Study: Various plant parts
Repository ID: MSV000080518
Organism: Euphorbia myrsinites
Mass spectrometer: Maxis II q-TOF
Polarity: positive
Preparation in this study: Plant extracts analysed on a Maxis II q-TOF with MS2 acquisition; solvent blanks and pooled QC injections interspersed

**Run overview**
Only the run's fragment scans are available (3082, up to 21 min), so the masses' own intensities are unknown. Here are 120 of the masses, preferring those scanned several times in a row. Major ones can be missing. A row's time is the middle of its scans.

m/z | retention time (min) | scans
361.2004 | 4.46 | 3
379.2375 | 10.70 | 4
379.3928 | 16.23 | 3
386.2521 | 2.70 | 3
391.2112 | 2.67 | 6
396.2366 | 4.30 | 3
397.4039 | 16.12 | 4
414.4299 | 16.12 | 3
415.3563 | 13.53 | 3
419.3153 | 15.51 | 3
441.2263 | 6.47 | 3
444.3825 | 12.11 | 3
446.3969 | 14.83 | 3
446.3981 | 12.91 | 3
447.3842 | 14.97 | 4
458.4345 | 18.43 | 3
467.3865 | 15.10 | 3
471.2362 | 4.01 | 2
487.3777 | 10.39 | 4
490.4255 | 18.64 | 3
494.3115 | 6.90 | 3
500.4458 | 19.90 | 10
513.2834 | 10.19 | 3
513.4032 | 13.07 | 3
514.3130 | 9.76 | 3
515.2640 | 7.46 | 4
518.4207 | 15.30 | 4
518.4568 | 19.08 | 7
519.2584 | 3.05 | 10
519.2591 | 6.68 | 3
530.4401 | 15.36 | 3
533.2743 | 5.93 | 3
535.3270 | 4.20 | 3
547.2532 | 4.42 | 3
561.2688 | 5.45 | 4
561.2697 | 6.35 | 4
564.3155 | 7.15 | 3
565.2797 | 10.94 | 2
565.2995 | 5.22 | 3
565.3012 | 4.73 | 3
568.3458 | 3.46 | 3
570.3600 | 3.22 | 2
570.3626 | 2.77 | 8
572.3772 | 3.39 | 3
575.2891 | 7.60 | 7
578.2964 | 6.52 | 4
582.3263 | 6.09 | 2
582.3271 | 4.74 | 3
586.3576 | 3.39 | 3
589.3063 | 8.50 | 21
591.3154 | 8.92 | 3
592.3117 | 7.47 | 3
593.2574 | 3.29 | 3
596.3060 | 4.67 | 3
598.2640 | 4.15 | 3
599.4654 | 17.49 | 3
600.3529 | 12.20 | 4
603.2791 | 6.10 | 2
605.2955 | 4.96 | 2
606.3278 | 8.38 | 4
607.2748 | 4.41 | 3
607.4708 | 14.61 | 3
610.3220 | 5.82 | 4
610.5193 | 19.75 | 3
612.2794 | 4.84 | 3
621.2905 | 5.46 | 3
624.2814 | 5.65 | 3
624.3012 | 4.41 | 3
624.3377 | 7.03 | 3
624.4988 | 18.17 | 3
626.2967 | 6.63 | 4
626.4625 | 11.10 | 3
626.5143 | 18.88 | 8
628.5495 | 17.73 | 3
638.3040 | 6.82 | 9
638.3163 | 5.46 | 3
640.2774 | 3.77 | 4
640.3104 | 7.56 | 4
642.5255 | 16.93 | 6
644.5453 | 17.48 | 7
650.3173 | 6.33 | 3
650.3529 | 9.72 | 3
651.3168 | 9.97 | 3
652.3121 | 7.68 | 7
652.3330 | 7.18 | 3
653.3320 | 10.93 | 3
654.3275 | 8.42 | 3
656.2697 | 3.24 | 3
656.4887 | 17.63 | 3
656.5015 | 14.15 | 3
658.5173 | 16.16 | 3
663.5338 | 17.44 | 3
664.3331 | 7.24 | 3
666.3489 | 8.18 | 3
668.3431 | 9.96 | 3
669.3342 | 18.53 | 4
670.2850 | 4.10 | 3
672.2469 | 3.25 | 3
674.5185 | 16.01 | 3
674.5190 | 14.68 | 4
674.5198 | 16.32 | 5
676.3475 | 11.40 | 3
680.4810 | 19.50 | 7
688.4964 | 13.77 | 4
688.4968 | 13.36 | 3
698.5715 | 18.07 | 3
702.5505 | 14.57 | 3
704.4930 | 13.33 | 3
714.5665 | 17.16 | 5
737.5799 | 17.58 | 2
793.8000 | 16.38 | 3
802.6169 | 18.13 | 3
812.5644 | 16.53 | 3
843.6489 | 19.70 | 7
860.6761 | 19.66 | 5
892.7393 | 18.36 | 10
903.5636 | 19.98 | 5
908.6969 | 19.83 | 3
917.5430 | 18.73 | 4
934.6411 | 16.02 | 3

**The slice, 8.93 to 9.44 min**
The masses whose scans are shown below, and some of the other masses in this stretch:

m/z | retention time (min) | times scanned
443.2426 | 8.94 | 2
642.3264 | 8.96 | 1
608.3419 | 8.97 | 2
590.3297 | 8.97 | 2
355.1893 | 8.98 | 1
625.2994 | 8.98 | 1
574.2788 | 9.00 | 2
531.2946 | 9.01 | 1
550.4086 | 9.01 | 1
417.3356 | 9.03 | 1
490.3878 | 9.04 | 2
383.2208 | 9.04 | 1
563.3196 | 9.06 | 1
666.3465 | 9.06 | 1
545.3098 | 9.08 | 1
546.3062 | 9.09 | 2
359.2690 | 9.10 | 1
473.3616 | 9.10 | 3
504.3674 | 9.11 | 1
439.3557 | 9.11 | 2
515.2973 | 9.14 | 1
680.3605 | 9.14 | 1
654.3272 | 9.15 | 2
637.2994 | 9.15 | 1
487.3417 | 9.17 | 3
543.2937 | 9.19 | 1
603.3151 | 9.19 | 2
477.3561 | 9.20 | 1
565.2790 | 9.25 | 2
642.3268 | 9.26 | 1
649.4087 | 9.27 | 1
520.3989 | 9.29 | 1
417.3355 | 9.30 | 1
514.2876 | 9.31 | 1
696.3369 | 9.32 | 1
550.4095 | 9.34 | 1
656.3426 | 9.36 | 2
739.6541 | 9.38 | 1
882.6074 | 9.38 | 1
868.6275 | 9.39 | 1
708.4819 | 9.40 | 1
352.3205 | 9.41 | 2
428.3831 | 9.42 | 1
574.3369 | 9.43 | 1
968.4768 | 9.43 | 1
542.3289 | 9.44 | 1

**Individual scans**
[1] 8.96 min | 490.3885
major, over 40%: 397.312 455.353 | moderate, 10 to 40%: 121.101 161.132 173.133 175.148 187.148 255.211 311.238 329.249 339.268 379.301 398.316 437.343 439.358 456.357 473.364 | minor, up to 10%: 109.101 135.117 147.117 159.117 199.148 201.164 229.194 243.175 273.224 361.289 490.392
Composition C30H52NO4+; not identified further. A better scan would help confirm this.

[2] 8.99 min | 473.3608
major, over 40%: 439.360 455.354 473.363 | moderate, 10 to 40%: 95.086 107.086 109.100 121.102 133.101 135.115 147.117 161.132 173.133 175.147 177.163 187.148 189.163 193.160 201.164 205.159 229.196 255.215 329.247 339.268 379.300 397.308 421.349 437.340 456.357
Composition C30H49O4+; not identified further. (p = 1.00). Likely class: Prenol lipids.
Peak formulas, by exact mass: 473.363 precursor; 437.340 C30H45O2+ (2 H2O lost); 397.308 C27H41O2+ (C3H8O2 lost); 379.300 C27H39O+; 339.268 C24H35O+; 329.247 C22H33O2+; 205.159 C14H21O+; 189.163 C14H21+; 177.163 C13H21+; 175.147 C13H19+; 147.117 C11H15+; 135.115 C10H15+; 109.100 C8H13+; 107.086 C8H11+; 95.086 C7H11+

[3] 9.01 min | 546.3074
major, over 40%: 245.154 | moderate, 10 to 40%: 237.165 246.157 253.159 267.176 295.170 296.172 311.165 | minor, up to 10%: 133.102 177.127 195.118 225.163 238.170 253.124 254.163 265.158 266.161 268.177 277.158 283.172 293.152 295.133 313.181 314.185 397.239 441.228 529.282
Ion formula probably C30H44NO8+. A better scan would help confirm this.

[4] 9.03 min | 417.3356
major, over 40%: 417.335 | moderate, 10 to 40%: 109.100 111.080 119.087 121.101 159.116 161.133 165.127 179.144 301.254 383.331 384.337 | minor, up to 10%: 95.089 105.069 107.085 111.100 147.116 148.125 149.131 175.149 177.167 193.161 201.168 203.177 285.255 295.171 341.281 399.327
Composition C27H45O3+; not identified further.

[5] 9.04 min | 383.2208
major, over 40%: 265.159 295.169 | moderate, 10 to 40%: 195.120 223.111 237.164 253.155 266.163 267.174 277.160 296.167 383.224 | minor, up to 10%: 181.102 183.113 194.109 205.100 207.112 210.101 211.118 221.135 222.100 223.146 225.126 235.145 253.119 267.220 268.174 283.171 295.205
Composition C24H31O4+; not identified further. (p = 0.92).
Peak formulas, by exact mass: 383.224 precursor; 295.205 C21H27O+ (C3H4O3 lost); 295.169 C20H23O2+ (C4H8O2 lost); 267.174 C19H23O+; 265.159 C19H21O+; 225.126 C16H17O+; 223.146 C17H19+; 223.111 C16H15O+; 205.100 C16H13+

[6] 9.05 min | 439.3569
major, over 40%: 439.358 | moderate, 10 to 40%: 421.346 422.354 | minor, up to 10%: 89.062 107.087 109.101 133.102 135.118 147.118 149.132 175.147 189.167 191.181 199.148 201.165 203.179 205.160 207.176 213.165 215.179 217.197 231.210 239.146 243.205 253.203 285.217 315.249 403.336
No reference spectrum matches. Formula: undetermined. Precursor loses H2O to 421.346, 2 H2O to 403.336. By mass alone: 109.101 C8H13+.

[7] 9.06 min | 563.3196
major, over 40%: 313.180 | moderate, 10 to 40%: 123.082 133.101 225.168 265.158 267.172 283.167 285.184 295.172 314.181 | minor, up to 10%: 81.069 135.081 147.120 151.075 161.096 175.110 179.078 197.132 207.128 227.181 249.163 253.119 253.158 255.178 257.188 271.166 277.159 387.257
Composition C31H47O9+; not identified further. (p = 0.94). Likely class: Prenol lipids.
Peak formulas, by exact mass: 313.180 C20H25O3+; 285.184 C19H25O2+; 283.167 C19H23O2+; 267.172 C19H23O+; 265.158 C19H21O+; 257.188 C18H25O+; 253.158 C18H21O+; 249.163 C19H21+; 197.132 C15H17+; 161.096 C11H13O+; 151.075 C9H11O2+; 81.069 C6H9+

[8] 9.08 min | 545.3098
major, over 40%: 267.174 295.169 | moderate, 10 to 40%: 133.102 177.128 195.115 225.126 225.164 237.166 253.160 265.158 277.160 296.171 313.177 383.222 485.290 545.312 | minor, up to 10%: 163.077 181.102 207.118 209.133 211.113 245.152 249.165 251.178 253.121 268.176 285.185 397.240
Ion formula probably C31H45O8+. (p = 0.81).
Peak formulas, by exact mass: 545.312 precursor; 485.290 C29H41O6+ (C2H4O2 lost); 383.222 C24H31O4+; 313.177 C20H25O3+; 295.169 C20H23O2+; 285.185 C19H25O2+; 267.174 C19H23O+; 265.158 C19H21O+; 253.121 C17H17O2+; 251.178 C19H23+; 245.152 C16H21O2+; 225.164 C17H21+; 225.126 C16H17O+; 209.133 C16H17+; 195.115 C15H15+; 177.128 C12H17O+

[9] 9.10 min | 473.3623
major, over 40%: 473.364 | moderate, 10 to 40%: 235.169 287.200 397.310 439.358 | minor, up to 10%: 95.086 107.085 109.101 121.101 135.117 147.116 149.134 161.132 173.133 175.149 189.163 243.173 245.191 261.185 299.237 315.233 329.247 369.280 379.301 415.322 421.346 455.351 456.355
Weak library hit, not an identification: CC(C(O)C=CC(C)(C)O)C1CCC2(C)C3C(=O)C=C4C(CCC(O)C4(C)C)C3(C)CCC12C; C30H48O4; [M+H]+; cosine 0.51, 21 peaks. Formula: undetermined. Precursor loses H2O to 455.351. By mass alone: 147.116 C11H15+, 135.117 C10H15+, 109.101 C8H13+, 107.085 C8H11+.

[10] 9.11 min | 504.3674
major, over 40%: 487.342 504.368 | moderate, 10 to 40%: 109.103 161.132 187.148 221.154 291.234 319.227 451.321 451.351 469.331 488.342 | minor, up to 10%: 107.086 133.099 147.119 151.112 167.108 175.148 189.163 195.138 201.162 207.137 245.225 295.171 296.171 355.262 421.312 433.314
C30H50NO5+; most likely C30H46O5 as [M+NH4]+. No structure assigned. (p = 0.93).
Peak formulas, by exact mass: 504.368 precursor; 487.342 C30H47O5+ (NH3 lost); 469.331 C30H45O4+ (H2O + NH3 lost); 355.262 C24H35O2+; 319.227 C20H31O3+; 245.225 C18H29+; 207.137 C13H19O2+; 201.162 C15H21+; 195.138 C12H19O2+; 189.163 C14H21+; 187.148 C14H19+; 175.148 C13H19+; 151.112 C10H15O+; 107.086 C8H11+

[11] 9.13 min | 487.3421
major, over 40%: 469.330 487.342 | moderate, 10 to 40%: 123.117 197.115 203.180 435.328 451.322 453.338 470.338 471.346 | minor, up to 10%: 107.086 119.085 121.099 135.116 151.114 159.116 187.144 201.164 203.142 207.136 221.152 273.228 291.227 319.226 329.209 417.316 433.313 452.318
Composition C30H47O5+; not identified further. A better scan would help confirm this.

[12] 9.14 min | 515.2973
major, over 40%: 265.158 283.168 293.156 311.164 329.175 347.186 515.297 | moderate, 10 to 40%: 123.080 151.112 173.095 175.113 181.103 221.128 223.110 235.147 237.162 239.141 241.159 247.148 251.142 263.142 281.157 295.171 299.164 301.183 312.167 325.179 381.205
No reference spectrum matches. Formula: undetermined. By mass alone: 151.112 C10H15O+.

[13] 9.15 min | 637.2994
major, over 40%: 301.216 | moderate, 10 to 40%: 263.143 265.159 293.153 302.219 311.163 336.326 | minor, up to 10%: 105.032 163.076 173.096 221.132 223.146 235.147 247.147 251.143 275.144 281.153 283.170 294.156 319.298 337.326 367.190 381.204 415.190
Ion formula probably C36H45O10+. (p = 0.50).
Peak formulas, by exact mass: 381.204 C24H29O4+; 367.190 C23H27O4+; 311.163 C20H23O3+; 301.216 C20H29O2+; 293.153 C20H21O2+; 263.143 C19H19O+; 251.143 C18H19O+; 235.147 C18H19+; 223.146 C17H19+; 221.132 C17H17+; 173.096 C12H13O+; 105.032 C7H5O+

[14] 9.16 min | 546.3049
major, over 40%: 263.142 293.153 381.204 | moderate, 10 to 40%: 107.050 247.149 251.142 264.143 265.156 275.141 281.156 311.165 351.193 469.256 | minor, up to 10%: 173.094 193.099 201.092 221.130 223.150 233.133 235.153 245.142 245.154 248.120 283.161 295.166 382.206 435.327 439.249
Composition C30H44NO8+; not identified further. (p = 0.95).
Peak formulas, by exact mass: 469.256 C28H37O6+ (C2H7NO2 lost); 381.204 C24H29O4+; 351.193 C23H27O3+; 295.166 C20H23O2+; 293.153 C20H21O2+; 275.141 C20H19O+; 263.142 C19H19O+; 251.142 C18H19O+; 245.154 C16H21O2+; 235.153 C11H23O5+; 233.133 C18H17+; 173.094 C12H13O+

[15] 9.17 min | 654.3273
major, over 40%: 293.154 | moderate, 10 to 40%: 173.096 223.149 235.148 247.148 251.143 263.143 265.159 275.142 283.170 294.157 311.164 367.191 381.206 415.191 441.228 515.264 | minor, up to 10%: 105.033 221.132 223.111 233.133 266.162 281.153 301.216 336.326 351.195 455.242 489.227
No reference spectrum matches. Candidate ion formulas, none certain: C31H53NNaO10S+ 0.14.

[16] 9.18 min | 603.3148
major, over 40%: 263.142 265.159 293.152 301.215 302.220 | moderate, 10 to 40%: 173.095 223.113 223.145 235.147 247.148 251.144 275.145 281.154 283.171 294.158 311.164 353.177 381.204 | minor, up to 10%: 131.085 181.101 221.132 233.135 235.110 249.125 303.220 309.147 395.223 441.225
C33H47O10+; most likely C33H46O10 as [M+H]+. No structure assigned. (p = 0.70).
Peak formulas, by exact mass: 441.225 C26H33O6+; 381.204 C24H29O4+; 311.164 C20H23O3+; 309.147 C20H21O3+; 301.215 C20H29O2+; 293.152 C20H21O2+; 281.154 C19H21O2+; 263.142 C19H19O+; 249.125 C18H17O+; 247.148 C19H19+; 235.147 C18H19+; 235.110 C17H15O+; 221.132 C17H17+; 181.101 C14H13+; 173.095 C12H13O+; 131.085 C10H11+

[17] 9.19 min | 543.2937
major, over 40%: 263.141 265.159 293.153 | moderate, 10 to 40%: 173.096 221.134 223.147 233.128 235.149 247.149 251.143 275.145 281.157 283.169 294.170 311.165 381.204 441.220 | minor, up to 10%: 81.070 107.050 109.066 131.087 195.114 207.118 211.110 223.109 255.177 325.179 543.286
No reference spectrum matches. Formula: undetermined. By mass alone: 81.070 C6H9+.

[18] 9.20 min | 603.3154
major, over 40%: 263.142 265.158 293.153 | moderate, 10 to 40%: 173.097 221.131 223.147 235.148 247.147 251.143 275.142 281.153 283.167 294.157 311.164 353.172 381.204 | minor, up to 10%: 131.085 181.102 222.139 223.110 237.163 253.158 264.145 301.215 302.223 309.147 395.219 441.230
C33H47O10+; most likely C33H46O10 as [M+H]+. No structure assigned. (p = 0.71).
Peak formulas, by exact mass: 395.219 C25H31O4+; 381.204 C24H29O4+; 353.172 C22H25O4+; 311.164 C20H23O3+; 309.147 C20H21O3+; 301.215 C20H29O2+; 293.153 C20H21O2+; 283.167 C19H23O2+; 281.153 C19H21O2+; 275.142 C20H19O+; 265.158 C19H21O+; 263.142 C19H19O+; 253.158 C18H21O+; 251.143 C18H19O+; 247.147 C19H19+; 237.163 C18H21+; 235.148 C18H19+; 223.147 C17H19+; 223.110 C16H15O+; 221.131 C17H17+; 131.085 C10H11+

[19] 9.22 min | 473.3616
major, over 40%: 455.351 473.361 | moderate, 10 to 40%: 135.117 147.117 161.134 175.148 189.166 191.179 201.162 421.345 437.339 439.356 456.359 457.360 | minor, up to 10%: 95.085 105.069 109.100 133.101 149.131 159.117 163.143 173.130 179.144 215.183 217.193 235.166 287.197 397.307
Composition C30H49O4+; not identified further. A better scan would help confirm this. (p = 0.93).
Peak formulas, by exact mass: 473.361 precursor; 456.359 C30H48O3+•; 455.351 C30H47O3+ (H2O lost); 437.339 C30H45O2+ (2 H2O lost); 397.307 C27H41O2+ (C3H8O2 lost); 217.193 C16H25+; 201.162 C15H21+; 191.179 C14H23+; 159.117 C12H15+; 135.117 C10H15+; 109.100 C8H13+; 105.069 C8H9+; 95.085 C7H11+

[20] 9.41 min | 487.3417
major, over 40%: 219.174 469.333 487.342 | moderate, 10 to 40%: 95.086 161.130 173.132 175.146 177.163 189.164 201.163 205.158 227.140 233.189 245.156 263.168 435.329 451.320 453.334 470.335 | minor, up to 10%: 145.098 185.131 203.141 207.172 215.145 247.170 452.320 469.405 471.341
Composition C30H47O5+; not identified further.

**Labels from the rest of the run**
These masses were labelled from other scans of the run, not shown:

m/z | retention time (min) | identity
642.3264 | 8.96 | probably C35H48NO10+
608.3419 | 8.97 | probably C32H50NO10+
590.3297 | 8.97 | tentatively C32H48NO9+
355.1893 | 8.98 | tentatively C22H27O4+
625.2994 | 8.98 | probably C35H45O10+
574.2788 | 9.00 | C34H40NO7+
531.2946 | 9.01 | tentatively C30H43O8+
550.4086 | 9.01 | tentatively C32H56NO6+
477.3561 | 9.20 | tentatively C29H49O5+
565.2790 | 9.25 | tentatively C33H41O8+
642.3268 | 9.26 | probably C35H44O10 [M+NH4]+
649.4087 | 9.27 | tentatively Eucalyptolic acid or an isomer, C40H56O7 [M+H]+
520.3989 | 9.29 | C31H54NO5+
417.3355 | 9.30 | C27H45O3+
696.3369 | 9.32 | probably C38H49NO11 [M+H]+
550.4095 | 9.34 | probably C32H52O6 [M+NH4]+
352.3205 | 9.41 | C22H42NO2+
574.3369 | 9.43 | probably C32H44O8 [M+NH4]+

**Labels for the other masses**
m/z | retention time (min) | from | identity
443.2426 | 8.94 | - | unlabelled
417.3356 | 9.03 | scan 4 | probably C27H45O3+
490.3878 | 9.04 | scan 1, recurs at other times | probably C30H52NO4+ (perhaps background, or a peak's tail)
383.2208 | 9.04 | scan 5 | C24H31O4+
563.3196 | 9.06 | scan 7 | C31H47O9+
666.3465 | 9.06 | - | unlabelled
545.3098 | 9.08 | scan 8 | tentatively C31H45O8+
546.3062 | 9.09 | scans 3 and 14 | tentatively C30H44NO8+
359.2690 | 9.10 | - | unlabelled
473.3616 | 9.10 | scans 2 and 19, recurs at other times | C30H49O4+ (perhaps background, or a peak's tail)
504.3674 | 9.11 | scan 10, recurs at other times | probably C30H46O5 [M+NH4]+ (perhaps background, or a peak's tail)
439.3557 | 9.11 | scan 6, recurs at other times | unlabelled (perhaps background, or a peak's tail)
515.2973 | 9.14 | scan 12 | unlabelled
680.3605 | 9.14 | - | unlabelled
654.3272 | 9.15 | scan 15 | unlabelled
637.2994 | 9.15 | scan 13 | tentatively C36H45O10+
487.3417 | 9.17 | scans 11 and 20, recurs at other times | probably C30H47O5+ (perhaps background, or a peak's tail)
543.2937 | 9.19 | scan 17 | unlabelled
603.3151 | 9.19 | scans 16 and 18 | probably C33H46O10 [M+H]+
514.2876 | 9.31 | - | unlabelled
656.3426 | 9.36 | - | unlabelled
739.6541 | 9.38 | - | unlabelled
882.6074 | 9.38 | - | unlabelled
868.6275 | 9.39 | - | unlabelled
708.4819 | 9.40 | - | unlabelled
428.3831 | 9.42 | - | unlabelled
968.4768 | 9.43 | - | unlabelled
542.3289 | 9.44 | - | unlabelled